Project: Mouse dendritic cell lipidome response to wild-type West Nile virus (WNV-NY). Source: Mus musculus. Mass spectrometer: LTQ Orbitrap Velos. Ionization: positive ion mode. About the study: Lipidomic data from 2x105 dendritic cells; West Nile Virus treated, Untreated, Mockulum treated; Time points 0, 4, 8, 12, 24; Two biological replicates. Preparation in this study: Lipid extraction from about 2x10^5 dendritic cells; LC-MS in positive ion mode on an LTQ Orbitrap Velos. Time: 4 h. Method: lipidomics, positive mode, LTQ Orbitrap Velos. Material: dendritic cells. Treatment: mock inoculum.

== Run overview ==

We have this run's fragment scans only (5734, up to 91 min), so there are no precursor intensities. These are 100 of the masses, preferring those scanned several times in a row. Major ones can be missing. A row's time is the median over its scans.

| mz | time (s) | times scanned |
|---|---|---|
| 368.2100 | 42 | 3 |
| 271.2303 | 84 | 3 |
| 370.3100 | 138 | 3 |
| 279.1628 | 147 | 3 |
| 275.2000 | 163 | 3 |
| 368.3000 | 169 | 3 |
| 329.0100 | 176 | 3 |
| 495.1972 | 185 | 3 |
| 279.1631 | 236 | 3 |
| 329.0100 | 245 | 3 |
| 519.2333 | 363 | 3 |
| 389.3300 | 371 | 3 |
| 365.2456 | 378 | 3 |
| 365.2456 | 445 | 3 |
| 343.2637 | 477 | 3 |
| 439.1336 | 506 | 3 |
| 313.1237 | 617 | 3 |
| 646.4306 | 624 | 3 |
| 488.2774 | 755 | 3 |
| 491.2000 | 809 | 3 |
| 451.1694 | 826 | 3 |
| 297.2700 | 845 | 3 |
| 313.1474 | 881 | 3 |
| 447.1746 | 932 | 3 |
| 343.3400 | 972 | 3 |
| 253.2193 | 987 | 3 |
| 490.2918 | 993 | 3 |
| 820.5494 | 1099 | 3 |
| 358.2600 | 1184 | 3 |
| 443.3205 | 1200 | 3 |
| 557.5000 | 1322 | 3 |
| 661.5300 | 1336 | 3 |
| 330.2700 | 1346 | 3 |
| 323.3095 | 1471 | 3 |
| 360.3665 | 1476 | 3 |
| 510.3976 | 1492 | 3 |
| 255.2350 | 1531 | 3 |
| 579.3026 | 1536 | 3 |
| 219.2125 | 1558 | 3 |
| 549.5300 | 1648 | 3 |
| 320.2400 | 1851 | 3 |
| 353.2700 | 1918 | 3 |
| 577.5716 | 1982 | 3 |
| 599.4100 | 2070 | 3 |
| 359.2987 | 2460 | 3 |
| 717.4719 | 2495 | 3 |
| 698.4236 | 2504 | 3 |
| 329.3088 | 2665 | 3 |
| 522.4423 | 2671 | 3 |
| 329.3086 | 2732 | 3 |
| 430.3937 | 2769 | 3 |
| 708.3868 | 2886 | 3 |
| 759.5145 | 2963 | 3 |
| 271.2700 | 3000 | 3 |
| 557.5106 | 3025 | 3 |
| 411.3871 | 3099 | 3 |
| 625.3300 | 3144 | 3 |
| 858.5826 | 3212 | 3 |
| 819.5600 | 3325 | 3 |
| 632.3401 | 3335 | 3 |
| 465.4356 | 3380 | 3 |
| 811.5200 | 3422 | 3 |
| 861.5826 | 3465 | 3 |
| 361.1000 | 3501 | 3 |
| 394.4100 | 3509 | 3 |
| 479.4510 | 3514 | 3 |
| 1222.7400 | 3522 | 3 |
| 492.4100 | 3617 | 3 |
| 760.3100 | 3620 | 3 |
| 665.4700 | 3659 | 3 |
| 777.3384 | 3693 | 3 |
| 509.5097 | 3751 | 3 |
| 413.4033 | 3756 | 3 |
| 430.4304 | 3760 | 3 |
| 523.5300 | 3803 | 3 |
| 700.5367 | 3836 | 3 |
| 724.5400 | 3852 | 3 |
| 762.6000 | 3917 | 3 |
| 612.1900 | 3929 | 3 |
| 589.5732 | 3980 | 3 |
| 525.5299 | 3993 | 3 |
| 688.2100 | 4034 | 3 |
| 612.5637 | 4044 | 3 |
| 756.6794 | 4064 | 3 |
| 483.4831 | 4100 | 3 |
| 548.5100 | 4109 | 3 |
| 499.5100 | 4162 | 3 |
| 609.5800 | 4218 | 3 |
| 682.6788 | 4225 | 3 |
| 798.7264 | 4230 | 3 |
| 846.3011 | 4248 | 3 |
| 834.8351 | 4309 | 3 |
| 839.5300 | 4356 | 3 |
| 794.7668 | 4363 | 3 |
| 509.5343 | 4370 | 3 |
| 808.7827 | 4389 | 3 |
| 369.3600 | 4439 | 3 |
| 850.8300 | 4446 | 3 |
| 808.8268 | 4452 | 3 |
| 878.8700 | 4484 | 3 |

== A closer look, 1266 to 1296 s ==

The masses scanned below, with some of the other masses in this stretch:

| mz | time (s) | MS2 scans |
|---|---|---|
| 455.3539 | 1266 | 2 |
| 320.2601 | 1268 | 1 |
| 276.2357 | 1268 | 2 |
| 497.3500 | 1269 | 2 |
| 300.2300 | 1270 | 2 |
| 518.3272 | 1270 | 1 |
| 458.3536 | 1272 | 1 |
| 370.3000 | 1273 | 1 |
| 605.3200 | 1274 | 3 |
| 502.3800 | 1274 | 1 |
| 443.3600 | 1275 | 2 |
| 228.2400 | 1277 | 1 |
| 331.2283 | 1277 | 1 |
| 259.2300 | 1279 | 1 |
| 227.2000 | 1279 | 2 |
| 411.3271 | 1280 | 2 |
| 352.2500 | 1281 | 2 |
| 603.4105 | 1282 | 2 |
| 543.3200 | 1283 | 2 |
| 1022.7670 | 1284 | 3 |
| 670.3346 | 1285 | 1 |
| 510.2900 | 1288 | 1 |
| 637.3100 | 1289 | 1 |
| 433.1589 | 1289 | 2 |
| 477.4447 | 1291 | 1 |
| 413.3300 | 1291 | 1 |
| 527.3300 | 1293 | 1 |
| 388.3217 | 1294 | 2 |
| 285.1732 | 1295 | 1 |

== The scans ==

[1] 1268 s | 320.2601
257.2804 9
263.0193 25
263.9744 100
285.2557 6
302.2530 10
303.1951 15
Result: Best ion formula, uncertain: C20H34NO2+. Some main peaks are unassigned, so the spectrum may be mixed.

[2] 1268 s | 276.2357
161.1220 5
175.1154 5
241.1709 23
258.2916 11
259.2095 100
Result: Ion formula C18H30NO+; adduct and structure open. This scan alone may not settle the call.
Fragment ions:
  259.2095 = C18H27O+

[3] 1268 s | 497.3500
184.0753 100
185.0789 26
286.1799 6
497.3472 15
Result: Best ion formula, uncertain: C24H51NO7P+. The selected precursor is its M+1 isotope peak.

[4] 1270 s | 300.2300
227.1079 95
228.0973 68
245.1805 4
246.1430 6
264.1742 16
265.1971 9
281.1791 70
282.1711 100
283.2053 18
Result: Ion formula C18H31NNaO+; adduct and structure open. This ion alone may not settle the call. Some main peaks are unassigned, so the spectrum may be mixed.

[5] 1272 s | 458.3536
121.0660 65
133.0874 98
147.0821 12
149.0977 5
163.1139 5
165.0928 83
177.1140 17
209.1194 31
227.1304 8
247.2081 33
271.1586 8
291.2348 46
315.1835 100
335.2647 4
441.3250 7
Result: [M+NH4]+ of C25H44O6; a weak lead is CCCCCCC(C)(C)c1ccc(OCCOCCOCCOCCOCCO)cc1 or something close to it. Class: Benzene and substituted derivatives.
Possible structures for C25H44O6 [M+NH4]+ (probability):
  0.39 CCCCCCC(C)(C)c1ccc(OCCOCCOCCOCCOCCO)cc1
  0.11 CCCCCCCCCc1ccc(OCCOCCOCCOCCOCCO)cc1
  0.04 CCCCCC(C)(CC)c1ccc(OCCOCCOCCOCCOCCO)cc1
  0.04 CCC(C)CCC(CC)c1ccc(OCCOCCOCCOCCOCCO)cc1
  0.42 something else
Fragment ions:
  441.3250 = C25H45O6+
  315.1835 = C16H27O6+
  271.1586 = C14H23O5+
  247.2081 = C17H27O+
  227.1304 = C12H19O4+
  209.1194 = C12H17O3+
  165.0928 = C10H13O2+
  163.1139 = C11H15O+
  149.0977 = C10H13O+
  147.0821 = C10H11O+
  121.0660 = C8H9O+

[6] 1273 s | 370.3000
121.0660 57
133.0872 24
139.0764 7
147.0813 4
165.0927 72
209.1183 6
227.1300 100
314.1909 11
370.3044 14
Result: Ion C21H40NO4+, likely [M+NH4]+ of C21H36O4; structure open. Class: Phenol ethers.
Possible structures for C21H36O4 [M+NH4]+ (probability):
  0.29 CCCCCCC(C)(C)c1ccc(OCCOCCOCCO)cc1
  0.71 something else
Fragment ions:
  227.1300 = C12H19O4+
  165.0927 = C10H13O2+
  147.0813 = C10H11O+
  139.0764 = C8H11O2+
  121.0660 = C8H9O+

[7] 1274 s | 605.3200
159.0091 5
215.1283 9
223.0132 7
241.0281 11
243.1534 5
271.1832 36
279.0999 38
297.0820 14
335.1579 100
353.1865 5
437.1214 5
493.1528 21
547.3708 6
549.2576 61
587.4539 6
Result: [M+H]+ of C33H50O6P2, probably Bis (2,4-di-tert-butylphenyl) pentaerythritol diphosphite, CC(C)(C)c1ccc(OP2OCC3(CO2)COP(Oc2ccc(C(C)(C)C)cc2C(C)(C)C)OC3)c(C(C)(C)C)c1. Class: Benzene and substituted derivatives. This scan alone may not settle the call.
Possible structures for C33H50O6P2 [M+H]+ (probability):
  0.73 Bis (2,4-di-tert-butylphenyl) pentaerythritol diphosphite, CC(C)(C)c1ccc(OP2OCC3(CO2)COP(Oc2ccc(C(C)(C)C)cc2C(C)(C)C)OC3)c(C(C)(C)C)c1
  0.27 something else
Fragment ions:
  549.2576 = C29H43O6P2+
  297.0820 = C14H19O3P2+

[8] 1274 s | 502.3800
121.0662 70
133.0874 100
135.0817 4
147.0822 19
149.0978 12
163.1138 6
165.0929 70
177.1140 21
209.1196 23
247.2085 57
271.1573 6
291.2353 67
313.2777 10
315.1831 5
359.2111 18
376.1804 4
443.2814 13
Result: [M+NH4]+ of C27H48O7; a weak lead is CCCCCCCCCc1ccc(OCCOCCOCCOCCOCCOCCO)cc1 or something close to it. Class: Benzene and substituted derivatives.
Possible structures for C27H48O7 [M+NH4]+ (probability):
  0.37 CCCCCCCCCc1ccc(OCCOCCOCCOCCOCCOCCO)cc1
  0.29 CCCCCCC(C)(C)c1ccc(OCCOCCOCCOCCOCCOCCO)cc1
  0.04 CCC(C)CCC(CC)c1ccc(OCCOCCOCCOCCOCCOCCO)cc1
  0.30 something else
Fragment ions:
  359.2111 = C18H31O7+
  315.1831 = C16H27O6+
  313.2777 = C19H37O3+
  271.1573 = C14H23O5+
  247.2085 = C17H27O+
  209.1196 = C12H17O3+
  165.0929 = C10H13O2+
  163.1138 = C11H15O+
  149.0978 = C10H13O+
  147.0822 = C10H11O+
  135.0817 = C9H11O+
  121.0662 = C8H9O+

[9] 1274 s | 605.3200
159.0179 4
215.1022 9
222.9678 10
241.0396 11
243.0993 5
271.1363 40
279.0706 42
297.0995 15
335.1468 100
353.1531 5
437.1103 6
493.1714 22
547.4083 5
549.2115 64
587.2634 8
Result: Ion formula C33H51O6P2+; adduct and structure open. This scan alone may not settle the call.

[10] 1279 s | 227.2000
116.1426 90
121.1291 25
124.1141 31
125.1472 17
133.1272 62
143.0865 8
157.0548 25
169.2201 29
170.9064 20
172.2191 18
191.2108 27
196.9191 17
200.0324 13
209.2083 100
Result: No confident formula. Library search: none.

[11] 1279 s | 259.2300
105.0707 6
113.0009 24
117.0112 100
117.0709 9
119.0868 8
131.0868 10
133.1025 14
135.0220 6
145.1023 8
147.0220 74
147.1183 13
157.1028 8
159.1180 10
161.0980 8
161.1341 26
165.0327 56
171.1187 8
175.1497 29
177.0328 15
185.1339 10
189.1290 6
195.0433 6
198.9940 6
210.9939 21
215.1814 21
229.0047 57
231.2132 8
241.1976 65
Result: No confident formula. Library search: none.

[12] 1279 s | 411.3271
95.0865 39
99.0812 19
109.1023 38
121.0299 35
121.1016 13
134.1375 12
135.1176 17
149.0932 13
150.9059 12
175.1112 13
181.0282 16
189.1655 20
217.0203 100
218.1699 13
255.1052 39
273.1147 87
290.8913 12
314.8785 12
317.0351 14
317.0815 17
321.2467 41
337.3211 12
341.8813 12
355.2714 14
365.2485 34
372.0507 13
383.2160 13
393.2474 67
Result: Small ions: 149.0932 C5H13N2O3+, 109.1023 C8H13+, 95.0865 C7H11+. No confident formula. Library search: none.

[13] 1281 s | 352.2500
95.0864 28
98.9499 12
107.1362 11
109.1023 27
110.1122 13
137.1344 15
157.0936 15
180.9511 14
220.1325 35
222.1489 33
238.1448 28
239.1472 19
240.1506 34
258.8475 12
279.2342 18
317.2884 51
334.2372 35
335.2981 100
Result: Small ions: 137.1344 C10H17+, 109.1023 C8H13+, 95.0864 C7H11+. No confident formula. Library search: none.

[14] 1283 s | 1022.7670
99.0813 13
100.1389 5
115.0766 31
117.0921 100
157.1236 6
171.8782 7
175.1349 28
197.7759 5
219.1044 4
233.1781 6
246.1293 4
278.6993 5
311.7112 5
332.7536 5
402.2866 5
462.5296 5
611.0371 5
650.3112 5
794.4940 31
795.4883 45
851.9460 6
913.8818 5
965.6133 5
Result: [M+NH4]+ of C51H104O18; best candidate, uncertain: CC(O)COC(C)COC(C)COC(C)COC(C)COC(C)COC(C)COC(C)COC(C)COC(C)COC(C)COC(C)COC(C)COC(C)COC(C)COC(C)COC(C)CO. This scan alone may not settle the call.
Possible structures for C51H104O18 [M+NH4]+ (probability):
  0.51 CC(O)COC(C)COC(C)COC(C)COC(C)COC(C)COC(C)COC(C)COC(C)COC(C)COC(C)COC(C)COC(C)COC(C)COC(C)COC(C)COC(C)CO
  0.49 something else
Fragment ions:
  402.2866 = C21H40NO6+
  246.1293 = C18H16N+
  233.1781 = C12H25O4+
  219.1044 = C13H15O3+
  175.1349 = C9H19O3+
  157.1236 = C9H17O2+
  117.0921 = C6H13O2+
  115.0766 = C6H11O2+
  99.0813 = C6H11O+

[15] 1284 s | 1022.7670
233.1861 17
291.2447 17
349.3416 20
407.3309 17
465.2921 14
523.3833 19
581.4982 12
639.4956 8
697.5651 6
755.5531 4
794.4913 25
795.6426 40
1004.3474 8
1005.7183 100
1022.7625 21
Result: Best ion formula, uncertain: C51H108NO18+. This scan alone may not settle the call.

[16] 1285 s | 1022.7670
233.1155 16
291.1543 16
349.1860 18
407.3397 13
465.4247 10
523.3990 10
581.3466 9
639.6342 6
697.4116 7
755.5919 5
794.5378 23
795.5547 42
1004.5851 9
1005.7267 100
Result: Best ion formula, uncertain: C51H108NO18+. This scan alone may not settle the call.

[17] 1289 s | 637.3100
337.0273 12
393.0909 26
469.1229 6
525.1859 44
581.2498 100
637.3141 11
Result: Neutral losses: C4H8 to 581.2498. Tentative formulas, best first: C27H50NaO15+, score 0.36. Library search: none.

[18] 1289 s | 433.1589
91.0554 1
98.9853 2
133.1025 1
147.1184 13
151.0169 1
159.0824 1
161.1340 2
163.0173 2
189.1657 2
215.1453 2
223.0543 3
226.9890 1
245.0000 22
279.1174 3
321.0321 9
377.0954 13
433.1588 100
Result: Neutral losses: C4H8 to 377.0954. Small ions: 161.1340 C12H17+, 147.1184 C11H15+. No confident formula. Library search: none.

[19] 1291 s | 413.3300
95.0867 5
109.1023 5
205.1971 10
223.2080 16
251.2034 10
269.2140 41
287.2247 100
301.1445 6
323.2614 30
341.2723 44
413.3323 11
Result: Best ion formula, uncertain: C24H45O5+.
Fragment ions:
  413.3323 = precursor
  341.2723 = C20H37O4+
  323.2614 = C20H35O3+
  287.2247 = C16H31O4+
  269.2140 = C16H29O3+
  251.2034 = C16H27O2+
  223.2080 = C15H27O+
  205.1971 = C15H25+
  109.1023 = C8H13+
  95.0867 = C7H11+

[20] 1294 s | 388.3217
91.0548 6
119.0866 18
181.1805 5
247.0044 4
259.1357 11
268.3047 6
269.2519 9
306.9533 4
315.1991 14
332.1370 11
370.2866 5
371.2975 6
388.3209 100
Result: Neutral losses: NH3 to 371.2975. Small ions: 119.0866 C9H11+, 91.0548 C7H7+. No confident formula. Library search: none.

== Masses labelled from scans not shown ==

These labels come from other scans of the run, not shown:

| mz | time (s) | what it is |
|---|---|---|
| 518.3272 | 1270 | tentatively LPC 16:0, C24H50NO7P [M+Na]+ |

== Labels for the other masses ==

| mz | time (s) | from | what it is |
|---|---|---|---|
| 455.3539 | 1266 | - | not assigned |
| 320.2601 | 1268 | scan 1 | tentatively C20H34NO2+ (the spectrum may be mixed) |
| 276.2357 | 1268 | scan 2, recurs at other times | probably C18H30NO+ (perhaps background, or a peak's tail) |
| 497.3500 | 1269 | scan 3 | perhaps an isotope peak of C24H51NO7P+ |
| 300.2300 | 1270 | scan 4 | probably C18H31NNaO+ (the spectrum may be mixed) |
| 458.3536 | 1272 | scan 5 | tentatively CCCCCCC(C)(C)c1ccc(OCCOCCOCCOCCOCCO)cc1 or an isomer, C25H44O6 [M+NH4]+, usually a lab contaminant |
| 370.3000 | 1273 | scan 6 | probably C21H36O4 [M+NH4]+ |
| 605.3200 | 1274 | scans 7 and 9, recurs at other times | likely Bis (2,4-di-tert-butylphenyl) pentaerythritol diphosphite, C33H50O6P2 [M+H]+, usually a lab contaminant (perhaps background, or a peak's tail) |
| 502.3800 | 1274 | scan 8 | tentatively CCCCCCCCCc1ccc(OCCOCCOCCOCCOCCOCCO)cc1 or an isomer, C27H48O7 [M+NH4]+, usually a lab contaminant |
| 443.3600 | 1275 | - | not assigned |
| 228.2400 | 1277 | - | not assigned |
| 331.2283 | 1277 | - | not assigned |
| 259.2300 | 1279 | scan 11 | not assigned |
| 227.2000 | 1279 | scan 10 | not assigned |
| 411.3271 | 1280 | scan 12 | not assigned |
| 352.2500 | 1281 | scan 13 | not assigned |
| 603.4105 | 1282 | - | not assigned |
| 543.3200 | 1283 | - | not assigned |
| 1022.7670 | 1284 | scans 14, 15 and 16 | tentatively CC(O)COC(C)COC(C)COC(C)COC(C)COC(C)COC(C)COC(C)COC(C)COC(C)COC(C)COC(C)COC(C)COC(C)COC(C)COC(C)COC(C)CO, C51H104O18 [M+NH4]+, usually a lab contaminant |
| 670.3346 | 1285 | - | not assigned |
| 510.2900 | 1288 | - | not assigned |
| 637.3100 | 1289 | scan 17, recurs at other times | not assigned (perhaps background, or a peak's tail) |
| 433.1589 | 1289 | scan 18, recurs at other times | not assigned (perhaps background, or a peak's tail) |
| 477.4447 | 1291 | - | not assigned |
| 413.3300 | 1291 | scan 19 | tentatively C24H45O5+ |
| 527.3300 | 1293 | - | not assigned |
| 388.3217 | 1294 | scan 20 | not assigned |
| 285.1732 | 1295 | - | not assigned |